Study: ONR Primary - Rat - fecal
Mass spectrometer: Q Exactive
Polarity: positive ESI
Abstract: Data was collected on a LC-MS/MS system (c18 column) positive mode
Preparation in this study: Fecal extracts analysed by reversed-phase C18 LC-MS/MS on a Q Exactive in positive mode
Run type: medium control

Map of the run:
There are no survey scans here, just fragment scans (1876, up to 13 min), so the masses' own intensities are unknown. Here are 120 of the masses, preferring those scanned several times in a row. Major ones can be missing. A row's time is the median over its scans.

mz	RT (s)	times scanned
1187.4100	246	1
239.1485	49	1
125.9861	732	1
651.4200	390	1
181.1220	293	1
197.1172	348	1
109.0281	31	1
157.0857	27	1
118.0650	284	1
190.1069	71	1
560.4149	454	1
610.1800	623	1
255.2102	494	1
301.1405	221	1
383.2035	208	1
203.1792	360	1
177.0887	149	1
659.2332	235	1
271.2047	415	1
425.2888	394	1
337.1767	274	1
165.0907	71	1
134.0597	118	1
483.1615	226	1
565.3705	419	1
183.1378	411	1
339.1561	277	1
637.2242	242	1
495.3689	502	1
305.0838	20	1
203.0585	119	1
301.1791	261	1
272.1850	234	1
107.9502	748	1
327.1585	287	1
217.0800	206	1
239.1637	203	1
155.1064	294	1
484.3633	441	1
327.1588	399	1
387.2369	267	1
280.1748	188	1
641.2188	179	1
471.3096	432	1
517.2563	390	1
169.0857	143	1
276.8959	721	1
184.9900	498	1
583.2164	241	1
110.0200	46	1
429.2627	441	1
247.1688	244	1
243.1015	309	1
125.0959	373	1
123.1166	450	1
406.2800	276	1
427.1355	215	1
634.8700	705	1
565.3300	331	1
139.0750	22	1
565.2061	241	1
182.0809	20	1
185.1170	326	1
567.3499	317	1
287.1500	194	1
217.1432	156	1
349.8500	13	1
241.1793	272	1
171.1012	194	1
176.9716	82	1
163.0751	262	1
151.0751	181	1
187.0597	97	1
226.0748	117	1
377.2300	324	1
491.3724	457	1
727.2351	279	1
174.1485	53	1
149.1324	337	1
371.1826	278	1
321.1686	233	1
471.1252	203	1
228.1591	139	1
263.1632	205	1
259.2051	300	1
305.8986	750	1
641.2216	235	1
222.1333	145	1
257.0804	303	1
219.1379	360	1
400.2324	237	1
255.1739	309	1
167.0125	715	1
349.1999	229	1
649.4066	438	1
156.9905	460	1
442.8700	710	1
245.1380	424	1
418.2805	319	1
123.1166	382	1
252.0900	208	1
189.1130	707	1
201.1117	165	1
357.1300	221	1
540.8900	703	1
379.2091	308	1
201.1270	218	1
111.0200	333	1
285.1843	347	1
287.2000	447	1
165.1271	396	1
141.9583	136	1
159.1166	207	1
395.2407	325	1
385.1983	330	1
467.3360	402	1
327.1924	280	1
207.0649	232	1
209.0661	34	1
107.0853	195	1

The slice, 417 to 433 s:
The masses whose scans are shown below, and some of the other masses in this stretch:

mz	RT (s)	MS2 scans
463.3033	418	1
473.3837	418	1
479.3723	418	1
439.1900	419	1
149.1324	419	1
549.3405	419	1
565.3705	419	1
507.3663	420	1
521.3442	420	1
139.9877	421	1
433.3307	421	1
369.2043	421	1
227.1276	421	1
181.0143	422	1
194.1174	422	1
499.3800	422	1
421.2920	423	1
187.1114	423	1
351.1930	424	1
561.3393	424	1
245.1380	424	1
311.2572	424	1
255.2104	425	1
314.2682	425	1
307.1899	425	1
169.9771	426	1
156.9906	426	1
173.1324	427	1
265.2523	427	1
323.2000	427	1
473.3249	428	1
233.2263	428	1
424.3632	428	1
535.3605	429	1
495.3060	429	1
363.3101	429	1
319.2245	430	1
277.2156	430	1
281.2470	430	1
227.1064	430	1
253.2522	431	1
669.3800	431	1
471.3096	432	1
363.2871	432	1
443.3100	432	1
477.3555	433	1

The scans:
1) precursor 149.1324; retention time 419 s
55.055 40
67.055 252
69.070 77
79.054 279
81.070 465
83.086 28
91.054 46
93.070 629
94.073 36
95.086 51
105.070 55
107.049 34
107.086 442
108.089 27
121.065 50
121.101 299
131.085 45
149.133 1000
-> Composition C11H17+; not identified further.
Peak formulas, by exact mass:
  149.133 C11H17+ (precursor)
  121.101 C9H13+
  107.086 C8H11+
  105.070 C8H9+
  95.086 C7H11+
  93.070 C7H9+
  91.054 C7H7+
  83.086 C6H11+
  81.070 C6H9+
  79.054 C6H7+
  69.070 C5H9+
  67.055 C5H7+
  55.055 C4H7+

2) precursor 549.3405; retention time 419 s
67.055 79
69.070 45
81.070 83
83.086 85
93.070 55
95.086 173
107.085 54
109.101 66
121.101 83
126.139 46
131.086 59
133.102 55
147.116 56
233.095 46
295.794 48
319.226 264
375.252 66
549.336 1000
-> By mass alone: 147.116 C11H15+, 121.101 C9H13+, 109.101 C8H13+, 107.085 C8H11+, 95.086 C7H11+, 93.070 C7H9+, 83.086 C6H11+, 69.070 C5H9+. Formula: undetermined. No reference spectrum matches.

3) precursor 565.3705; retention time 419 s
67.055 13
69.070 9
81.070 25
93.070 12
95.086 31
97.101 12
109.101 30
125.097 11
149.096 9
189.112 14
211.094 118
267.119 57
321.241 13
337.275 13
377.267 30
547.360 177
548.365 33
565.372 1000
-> Ion formula probably C30H54NaO8+.
Peak formulas, by exact mass:
  565.372 C30H54NaO8+ (precursor)
  547.360 C30H52NaO7+
  377.267 C23H37O4+
  321.241 C18H34NaO3+
  267.119 C12H20NaO5+
  211.094 C9H16NaO4+
  189.112 C9H17O4+
  149.096 C10H13O+
  125.097 C8H13O+
  109.101 C8H13+
  97.101 C7H13+
  95.086 C7H11+
  93.070 C7H9+
  81.070 C6H9+
  69.070 C5H9+
  67.055 C5H7+

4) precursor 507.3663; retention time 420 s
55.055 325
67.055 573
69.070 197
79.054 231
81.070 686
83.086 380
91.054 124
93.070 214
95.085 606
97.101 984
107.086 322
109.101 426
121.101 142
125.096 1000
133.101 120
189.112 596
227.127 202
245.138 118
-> Ion formula probably C30H51O6+.
Peak formulas, by exact mass:
  245.138 C12H21O5+
  227.127 C12H19O4+
  189.112 C9H17O4+
  133.101 C10H13+
  125.096 C8H13O+
  121.101 C9H13+
  109.101 C8H13+
  107.086 C8H11+
  97.101 C7H13+
  95.085 C7H11+
  93.070 C7H9+
  91.054 C7H7+
  83.086 C6H11+
  81.070 C6H9+
  79.054 C6H7+
  69.070 C5H9+
  67.055 C5H7+
  55.055 C4H7+

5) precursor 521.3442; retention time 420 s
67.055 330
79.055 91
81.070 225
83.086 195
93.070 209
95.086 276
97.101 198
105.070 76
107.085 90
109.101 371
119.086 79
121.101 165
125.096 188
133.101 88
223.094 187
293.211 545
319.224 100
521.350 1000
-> By mass alone: 133.101 C10H13+, 125.096 C8H13O+, 121.101 C9H13+, 119.086 C9H11+, 109.101 C8H13+, 107.085 C8H11+, 105.070 C8H9+, 97.101 C7H13+, 95.086 C7H11+, 93.070 C7H9+, 83.086 C6H11+, 81.070 C6H9+, 79.055 C6H7+, 67.055 C5H7+. Ranked ion formulas (unconfirmed): C28H50NaO7+, score 0.30. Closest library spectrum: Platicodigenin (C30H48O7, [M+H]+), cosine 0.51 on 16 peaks; too weak to name it.

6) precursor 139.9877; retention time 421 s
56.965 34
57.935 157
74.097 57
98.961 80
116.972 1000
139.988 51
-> Likely inorganic or metal-containing ion. This scan alone may not settle the call.

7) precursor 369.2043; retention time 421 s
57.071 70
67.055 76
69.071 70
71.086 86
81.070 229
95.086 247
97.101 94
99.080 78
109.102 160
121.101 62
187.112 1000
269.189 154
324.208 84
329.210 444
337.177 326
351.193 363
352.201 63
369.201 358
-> Neutral losses: H2O to 351.193. By mass alone: 121.101 C9H13+, 109.102 C8H13+, 99.080 C6H11O+, 97.101 C7H13+, 95.086 C7H11+, 81.070 C6H9+, 71.086 C5H11+, 67.055 C5H7+. Formula: undetermined. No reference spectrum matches.

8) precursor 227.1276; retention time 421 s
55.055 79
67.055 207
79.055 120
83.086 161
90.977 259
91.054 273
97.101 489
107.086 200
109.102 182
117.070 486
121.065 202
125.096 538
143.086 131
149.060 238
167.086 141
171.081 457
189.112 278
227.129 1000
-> Composition C12H19O4+; not identified further.
Peak formulas, by exact mass:
  227.129 C12H19O4+ (precursor)
  189.112 C9H17O4+
  149.060 C9H9O2+
  143.086 C11H11+
  125.096 C8H13O+
  121.065 C8H9O+
  117.070 C9H9+
  109.102 C8H13+
  107.086 C8H11+
  97.101 C7H13+
  91.054 C7H7+
  83.086 C6H11+
  79.055 C6H7+
  67.055 C5H7+
  55.055 C4H7+

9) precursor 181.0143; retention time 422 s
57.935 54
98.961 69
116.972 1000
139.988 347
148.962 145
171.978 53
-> Likely inorganic or metal-containing ion.

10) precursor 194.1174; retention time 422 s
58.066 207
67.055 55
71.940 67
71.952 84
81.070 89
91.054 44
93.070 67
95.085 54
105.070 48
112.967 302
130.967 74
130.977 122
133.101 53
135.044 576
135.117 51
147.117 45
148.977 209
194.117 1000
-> Likely formula C11H16NO2 ([M]+, ion C11H16NO2+).
Candidates for C11H16NO2 [M]+, with the chance of each:
  (4-carboxyphenyl)methyl-trimethylazanium, C[N+](C)(C)Cc1ccc(C(=O)O)cc1, p=53%
  not listed, p=47%
Peak formulas, by exact mass:
  194.117 C11H16NO2+ (precursor)
  135.117 C10H15+
  135.044 C8H7O2+
  133.101 C10H13+
  105.070 C8H9+
  95.085 C7H11+
  93.070 C7H9+
  91.054 C7H7+
  81.070 C6H9+
  67.055 C5H7+
  58.066 C3H8N+

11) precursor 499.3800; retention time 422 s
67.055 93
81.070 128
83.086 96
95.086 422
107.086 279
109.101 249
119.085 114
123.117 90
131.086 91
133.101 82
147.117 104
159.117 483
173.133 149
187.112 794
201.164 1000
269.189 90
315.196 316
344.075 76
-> By mass alone: 173.133 C13H17+, 159.117 C12H15+, 147.117 C11H15+, 133.101 C10H13+, 131.086 C10H11+, 123.117 C9H15+, 119.085 C9H11+, 109.101 C8H13+, 107.086 C8H11+, 95.086 C7H11+, 83.086 C6H11+, 81.070 C6H9+, 67.055 C5H7+. Ranked ion formulas (unconfirmed): C29H55O4S+, score 0.14. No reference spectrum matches.

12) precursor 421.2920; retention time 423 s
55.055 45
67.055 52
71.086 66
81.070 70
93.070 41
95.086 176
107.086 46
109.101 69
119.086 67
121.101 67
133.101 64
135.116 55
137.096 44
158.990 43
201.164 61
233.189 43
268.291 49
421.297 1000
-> By mass alone: 137.096 C9H13O+, 133.101 C10H13+, 121.101 C9H13+, 119.086 C9H11+, 109.101 C8H13+, 107.086 C8H11+, 95.086 C7H11+, 93.070 C7H9+, 81.070 C6H9+, 71.086 C5H11+, 67.055 C5H7+. Formula: undetermined. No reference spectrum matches.

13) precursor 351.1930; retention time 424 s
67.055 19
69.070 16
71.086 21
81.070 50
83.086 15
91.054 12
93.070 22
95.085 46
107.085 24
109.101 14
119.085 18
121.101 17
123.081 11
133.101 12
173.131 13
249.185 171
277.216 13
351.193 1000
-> Ion formula probably C21H28NaO3+. This ion alone may not settle the call.
Peak formulas, by exact mass:
  351.193 C21H28NaO3+ (precursor)
  249.185 C16H25O2+
  173.131 C13H17+
  133.101 C10H13+
  123.081 C8H11O+
  121.101 C9H13+
  119.085 C9H11+
  109.101 C8H13+
  107.085 C8H11+
  95.085 C7H11+
  93.070 C7H9+
  91.054 C7H7+
  83.086 C6H11+
  81.070 C6H9+
  71.086 C5H11+
  69.070 C5H9+
  67.055 C5H7+

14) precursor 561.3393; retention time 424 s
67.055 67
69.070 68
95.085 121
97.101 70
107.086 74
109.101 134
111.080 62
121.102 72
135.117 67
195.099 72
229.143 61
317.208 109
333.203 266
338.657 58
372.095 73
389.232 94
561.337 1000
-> Ion formula probably C30H50NaO8+. This ion alone may not settle the call.
Peak formulas, by exact mass:
  561.337 C30H50NaO8+ (precursor)
  389.232 C23H33O5+
  333.203 C18H30NaO4+
  229.143 C12H21O4+
  195.099 C9H16NaO3+
  135.117 C10H15+
  121.102 C9H13+
  111.080 C7H11O+
  109.101 C8H13+
  107.086 C8H11+
  97.101 C7H13+
  95.085 C7H11+
  69.070 C5H9+
  67.055 C5H7+

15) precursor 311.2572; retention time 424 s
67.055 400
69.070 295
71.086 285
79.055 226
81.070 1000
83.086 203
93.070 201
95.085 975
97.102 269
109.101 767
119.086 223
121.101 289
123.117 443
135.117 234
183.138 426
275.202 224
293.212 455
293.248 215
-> Composition C19H35O3+; not identified further.
Peak formulas, by exact mass:
  293.248 C19H33O2+
  183.138 C11H19O2+
  135.117 C10H15+
  123.117 C9H15+
  121.101 C9H13+
  119.086 C9H11+
  109.101 C8H13+
  97.102 C7H13+
  95.085 C7H11+
  93.070 C7H9+
  83.086 C6H11+
  81.070 C6H9+
  79.055 C6H7+
  71.086 C5H11+
  69.070 C5H9+
  67.055 C5H7+

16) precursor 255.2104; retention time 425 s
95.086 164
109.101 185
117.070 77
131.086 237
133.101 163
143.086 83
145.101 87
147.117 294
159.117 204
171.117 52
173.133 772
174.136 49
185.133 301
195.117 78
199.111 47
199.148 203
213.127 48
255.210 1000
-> Composition C19H27+; not identified further.
Candidates, with the chance of each:
  18-Norabieta-8,11,13-trien-4-ol, CC(C)c1ccc2c(c1)CCC1C(C)(O)CCCC21C as [M+H-H2O]+, p=30%
  C=C1CCCC2(C)c3ccc(C(C)C)cc3CCC12 as [M+H]+, p=17%
  CC1=CCC2(C)c3ccc(C(C)C)cc3CCC2C1 as [M+H]+, p=4%
  not listed, p=49%
Peak formulas, by exact mass:
  255.210 C19H27+ (precursor)
  199.148 C15H19+
  185.133 C14H17+
  173.133 C13H17+
  171.117 C13H15+
  159.117 C12H15+
  147.117 C11H15+
  145.101 C11H13+
  143.086 C11H11+
  133.101 C10H13+
  131.086 C10H11+
  117.070 C9H9+
  109.101 C8H13+
  95.086 C7H11+

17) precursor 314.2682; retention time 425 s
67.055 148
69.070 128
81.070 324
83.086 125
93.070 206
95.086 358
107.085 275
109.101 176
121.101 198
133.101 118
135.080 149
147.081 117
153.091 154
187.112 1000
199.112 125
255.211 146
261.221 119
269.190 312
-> Composition C18H36NO3+; not identified further.
Peak formulas, by exact mass:
  261.221 C18H29O+
  153.091 C9H13O2+
  147.081 C10H11O+
  135.080 C9H11O+
  133.101 C10H13+
  121.101 C9H13+
  109.101 C8H13+
  107.085 C8H11+
  95.086 C7H11+
  93.070 C7H9+
  83.086 C6H11+
  81.070 C6H9+
  69.070 C5H9+
  67.055 C5H7+

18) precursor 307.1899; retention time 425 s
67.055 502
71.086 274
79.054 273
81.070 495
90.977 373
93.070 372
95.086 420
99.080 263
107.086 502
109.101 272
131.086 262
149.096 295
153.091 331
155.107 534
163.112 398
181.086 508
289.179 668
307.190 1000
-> Composition C18H27O4+; not identified further.
Peak formulas, by exact mass:
  307.190 C18H27O4+ (precursor)
  289.179 C18H25O3+
  181.086 C10H13O3+
  163.112 C11H15O+
  155.107 C9H15O2+
  153.091 C9H13O2+
  149.096 C10H13O+
  131.086 C10H11+
  109.101 C8H13+
  107.086 C8H11+
  99.080 C6H11O+
  95.086 C7H11+
  93.070 C7H9+
  81.070 C6H9+
  79.054 C6H7+
  71.086 C5H11+
  67.055 C5H7+

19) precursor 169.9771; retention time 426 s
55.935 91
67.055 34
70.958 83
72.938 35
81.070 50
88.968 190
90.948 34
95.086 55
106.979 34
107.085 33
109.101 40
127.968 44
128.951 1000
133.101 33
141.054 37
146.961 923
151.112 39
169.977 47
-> Likely inorganic or metal-containing ion.

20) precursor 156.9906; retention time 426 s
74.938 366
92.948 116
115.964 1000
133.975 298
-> Likely inorganic or metal-containing ion.

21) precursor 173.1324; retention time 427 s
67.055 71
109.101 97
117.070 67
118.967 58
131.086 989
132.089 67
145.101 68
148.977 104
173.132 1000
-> Composition C13H17+; not identified further.
Candidates, with the chance of each:
  1,1,6-Trimethyl-1,2-dihydronaphthalene, Cc1ccc2c(c1)C=CCC2(C)C as [M+H]+, p=19%
  4,6,7-trimethyl-1,2,3,4-tetrahydronaphthalen-1-ol, Cc1cc2c(cc1C)C(O)CCC2C as [M+H-H2O]+, p=9%
  2,2,4,7-tetramethyl-1,3-dihydroinden-1-ol, Cc1ccc(C)c2c1CC(C)(C)C2O as [M+H-H2O]+, p=5%
  not listed, p=67%
Peak formulas, by exact mass:
  173.132 C13H17+ (precursor)
  145.101 C11H13+
  131.086 C10H11+
  117.070 C9H9+
  109.101 C8H13+
  67.055 C5H7+

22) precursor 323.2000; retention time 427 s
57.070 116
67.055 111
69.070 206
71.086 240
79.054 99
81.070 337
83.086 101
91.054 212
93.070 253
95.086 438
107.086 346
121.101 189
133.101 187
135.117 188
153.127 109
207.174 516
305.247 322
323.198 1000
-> Ranked ion formulas (unconfirmed): C22H27O2+, score 0.87. Assuming C22H27O2+: peaks explained: 207.174 C14H23O+, 153.127 C10H17O+, 135.117 C10H15+, 133.101 C10H13+, 121.101 C9H13+, 107.086 C8H11+, 95.086 C7H11+, 93.070 C7H9+, 91.054 C7H7+, 83.086 C6H11+, 81.070 C6H9+, 79.054 C6H7+, 71.086 C5H11+, 69.070 C5H9+, 67.055 C5H7+, 57.070 C4H9+. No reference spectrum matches.

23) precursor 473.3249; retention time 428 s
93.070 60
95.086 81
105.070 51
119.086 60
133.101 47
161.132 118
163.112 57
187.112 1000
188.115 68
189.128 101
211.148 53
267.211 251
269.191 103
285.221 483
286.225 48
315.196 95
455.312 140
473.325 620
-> Composition C29H45O5+; not identified further.
Peak formulas, by exact mass:
  473.325 C29H45O5+ (precursor)
  315.196 C20H27O3+
  285.221 C20H29O+
  269.191 C19H25O+
  267.211 C20H27+
  211.148 C16H19+
  189.128 C13H17O+
  187.112 C13H15O+
  163.112 C11H15O+
  161.132 C12H17+
  133.101 C10H13+
  119.086 C9H11+
  105.070 C8H9+
  95.086 C7H11+
  93.070 C7H9+

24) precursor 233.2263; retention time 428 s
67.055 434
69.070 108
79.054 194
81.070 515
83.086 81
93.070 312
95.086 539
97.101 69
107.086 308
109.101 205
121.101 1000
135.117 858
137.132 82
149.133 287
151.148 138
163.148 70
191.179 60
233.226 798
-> Composition C17H29+; not identified further.
Candidates for C17H30O [M+H-H2O]+, with the chance of each:
  heptadeca-7,9,12-trien-6-ol, CCCCC=CCC=CC=CC(O)CCCCC, p=9%
  C=CCCCCCC(O)C=CC=CCCCCC (in silico), p=4%
  not listed, p=87%
Peak formulas, by exact mass:
  233.226 C17H29+ (precursor)
  191.179 C14H23+
  163.148 C12H19+
  151.148 C11H19+
  149.133 C11H17+
  137.132 C10H17+
  135.117 C10H15+
  121.101 C9H13+
  109.101 C8H13+
  107.086 C8H11+
  97.101 C7H13+
  95.086 C7H11+
  93.070 C7H9+
  83.086 C6H11+
  81.070 C6H9+
  79.054 C6H7+
  69.070 C5H9+
  67.055 C5H7+

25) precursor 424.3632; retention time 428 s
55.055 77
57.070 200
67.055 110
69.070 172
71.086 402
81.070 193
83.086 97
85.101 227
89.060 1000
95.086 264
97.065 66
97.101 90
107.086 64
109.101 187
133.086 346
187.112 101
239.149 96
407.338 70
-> [M+NH4]+ of C22H46O6; a weak lead is Laureth-5, CCCCCCCCCCCCOCCOCCOCCOCCOCCO or something close to it. Likely class: Organooxygen compounds. This scan alone may not settle the call.
Peak formulas, by exact mass:
  239.149 C10H23O6+
  109.101 C8H13+
  107.086 C8H11+
  97.101 C7H13+
  97.065 C6H9O+
  95.086 C7H11+
  85.101 C6H13+
  83.086 C6H11+
  81.070 C6H9+
  71.086 C5H11+
  69.070 C5H9+
  67.055 C5H7+
  57.070 C4H9+
  55.055 C4H7+

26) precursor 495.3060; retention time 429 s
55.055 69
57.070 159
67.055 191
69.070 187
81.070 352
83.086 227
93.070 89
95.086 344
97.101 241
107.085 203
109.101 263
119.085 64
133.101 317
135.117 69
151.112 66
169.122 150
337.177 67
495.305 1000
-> Likely formula C24H47O8P ([M+H]+, ion C24H48O8P+). This scan alone may not settle the call.
Peak formulas, by exact mass:
  495.305 C24H48O8P+ (precursor)
  337.177 C15H30O6P+
  169.122 C10H17O2+
  151.112 C10H15O+
  135.117 C10H15+
  133.101 C10H13+
  119.085 C9H11+
  109.101 C8H13+
  107.085 C8H11+
  97.101 C7H13+
  95.086 C7H11+
  93.070 C7H9+
  83.086 C6H11+
  81.070 C6H9+
  69.070 C5H9+
  67.055 C5H7+
  57.070 C4H9+
  55.055 C4H7+

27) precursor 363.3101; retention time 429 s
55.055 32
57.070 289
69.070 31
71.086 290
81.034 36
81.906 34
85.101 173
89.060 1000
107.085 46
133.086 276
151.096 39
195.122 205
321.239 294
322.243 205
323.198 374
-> Likely 3,6,9,12-Tetraoxatetracosan-1-ol, CCCCCCCCCCCCOCCOCCOCCOCCO or a close isomer (C20H42O5, [M+H]+). Likely class: Organooxygen compounds.
Peak formulas, by exact mass:
  195.122 C8H19O5+
  107.085 C8H11+
  85.101 C6H13+
  71.086 C5H11+
  57.070 C4H9+

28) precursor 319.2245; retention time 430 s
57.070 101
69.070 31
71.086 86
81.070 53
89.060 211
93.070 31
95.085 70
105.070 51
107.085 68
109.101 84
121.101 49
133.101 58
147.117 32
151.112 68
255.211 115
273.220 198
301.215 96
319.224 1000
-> Ion formula probably C18H32NaO3+. This ion alone may not settle the call.
Peak formulas, by exact mass:
  319.224 C18H32NaO3+ (precursor)
  151.112 C10H15O+
  147.117 C11H15+
  133.101 C10H13+
  121.101 C9H13+
  109.101 C8H13+
  107.085 C8H11+
  105.070 C8H9+
  95.085 C7H11+
  93.070 C7H9+
  81.070 C6H9+
  71.086 C5H11+
  69.070 C5H9+
  57.070 C4H9+

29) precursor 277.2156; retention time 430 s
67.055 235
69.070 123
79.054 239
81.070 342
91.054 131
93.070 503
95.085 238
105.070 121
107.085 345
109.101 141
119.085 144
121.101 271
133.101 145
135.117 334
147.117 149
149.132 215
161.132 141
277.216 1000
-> Composition C18H29O2+; not identified further.
Peak formulas, by exact mass:
  277.216 C18H29O2+ (precursor)
  161.132 C12H17+
  149.132 C11H17+
  147.117 C11H15+
  135.117 C10H15+
  133.101 C10H13+
  121.101 C9H13+
  119.085 C9H11+
  109.101 C8H13+
  107.085 C8H11+
  105.070 C8H9+
  95.085 C7H11+
  93.070 C7H9+
  91.054 C7H7+
  81.070 C6H9+
  79.054 C6H7+
  69.070 C5H9+
  67.055 C5H7+

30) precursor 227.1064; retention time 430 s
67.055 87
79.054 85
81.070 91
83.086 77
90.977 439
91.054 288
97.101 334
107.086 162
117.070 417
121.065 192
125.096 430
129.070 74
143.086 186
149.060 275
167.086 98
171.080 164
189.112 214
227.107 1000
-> Likely formula C15H14O2 ([M+H]+, ion C15H15O2+).
Candidates for C15H14O2 [M+H]+, with the chance of each:
  Pinosylvin methyl ether, COc1cc(O)cc(C=Cc2ccccc2)c1, p=47%
  2-methyl-2-phenyl-3H-1-benzofuran-5-ol, CC1(c2ccccc2)Cc2cc(O)ccc2O1, p=4%
  4-[(1S)-1-phenylprop-2-enyl]benzene-1,3-diol, C=CC(c1ccccc1)c1ccc(O)cc1O, p=4%
  not listed, p=45%
Peak formulas, by exact mass:
  227.107 C15H15O2+ (precursor)
  171.080 C12H11O+
  167.086 C13H11+
  149.060 C9H9O2+
  143.086 C11H11+
  129.070 C10H9+
  121.065 C8H9O+
  117.070 C9H9+
  107.086 C8H11+
  91.054 C7H7+
  81.070 C6H9+
  79.054 C6H7+
  67.055 C5H7+

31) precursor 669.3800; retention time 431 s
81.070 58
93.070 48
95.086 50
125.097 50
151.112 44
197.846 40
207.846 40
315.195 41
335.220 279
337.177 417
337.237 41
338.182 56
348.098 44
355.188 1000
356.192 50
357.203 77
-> By mass alone: 95.086 C7H11+, 81.070 C6H9+. Formula: undetermined. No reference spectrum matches.

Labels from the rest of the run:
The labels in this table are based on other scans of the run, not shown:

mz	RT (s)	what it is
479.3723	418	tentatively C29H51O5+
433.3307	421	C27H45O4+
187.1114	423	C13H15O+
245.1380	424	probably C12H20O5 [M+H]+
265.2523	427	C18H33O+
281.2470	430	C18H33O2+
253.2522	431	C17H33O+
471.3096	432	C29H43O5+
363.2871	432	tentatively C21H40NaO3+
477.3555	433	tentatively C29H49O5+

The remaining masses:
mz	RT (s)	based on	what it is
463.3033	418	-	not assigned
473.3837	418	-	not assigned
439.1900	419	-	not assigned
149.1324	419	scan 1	C11H17+
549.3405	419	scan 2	not assigned
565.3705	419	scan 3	tentatively C30H54NaO8+
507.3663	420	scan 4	tentatively C30H51O6+
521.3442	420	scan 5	not assigned
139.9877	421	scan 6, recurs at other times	probably an inorganic or metal-containing ion (perhaps background, or a peak's tail)
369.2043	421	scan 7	not assigned
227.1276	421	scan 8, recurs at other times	C12H19O4+ (perhaps background, or a peak's tail)
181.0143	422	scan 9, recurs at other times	probably an inorganic or metal-containing ion (perhaps background, or a peak's tail)
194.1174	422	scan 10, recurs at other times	probably C11H16NO2 [M]+ (perhaps background, or a peak's tail)
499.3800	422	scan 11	not assigned
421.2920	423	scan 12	not assigned
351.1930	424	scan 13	tentatively C21H28NaO3+
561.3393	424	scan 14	tentatively C30H50NaO8+
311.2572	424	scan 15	C19H35O3+
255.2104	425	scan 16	C19H27+
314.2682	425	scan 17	C18H36NO3+
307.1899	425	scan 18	C18H27O4+
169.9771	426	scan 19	probably an inorganic or metal-containing ion
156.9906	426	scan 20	probably an inorganic or metal-containing ion
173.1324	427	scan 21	C13H17+
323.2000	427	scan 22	not assigned
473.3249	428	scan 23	C29H45O5+
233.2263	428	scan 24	C17H29+
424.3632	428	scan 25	tentatively Laureth-5 or an isomer, C22H46O6 [M+NH4]+, usually a lab contaminant
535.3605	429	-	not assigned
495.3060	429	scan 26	probably C24H47O8P [M+H]+
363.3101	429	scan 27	likely 3,6,9,12-Tetraoxatetracosan-1-ol or an isomer, C20H42O5 [M+H]+, usually a lab contaminant
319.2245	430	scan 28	tentatively C18H32NaO3+
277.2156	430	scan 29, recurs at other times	C18H29O2+ (perhaps background, or a peak's tail)
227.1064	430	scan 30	probably C15H14O2 [M+H]+
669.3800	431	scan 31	not assigned
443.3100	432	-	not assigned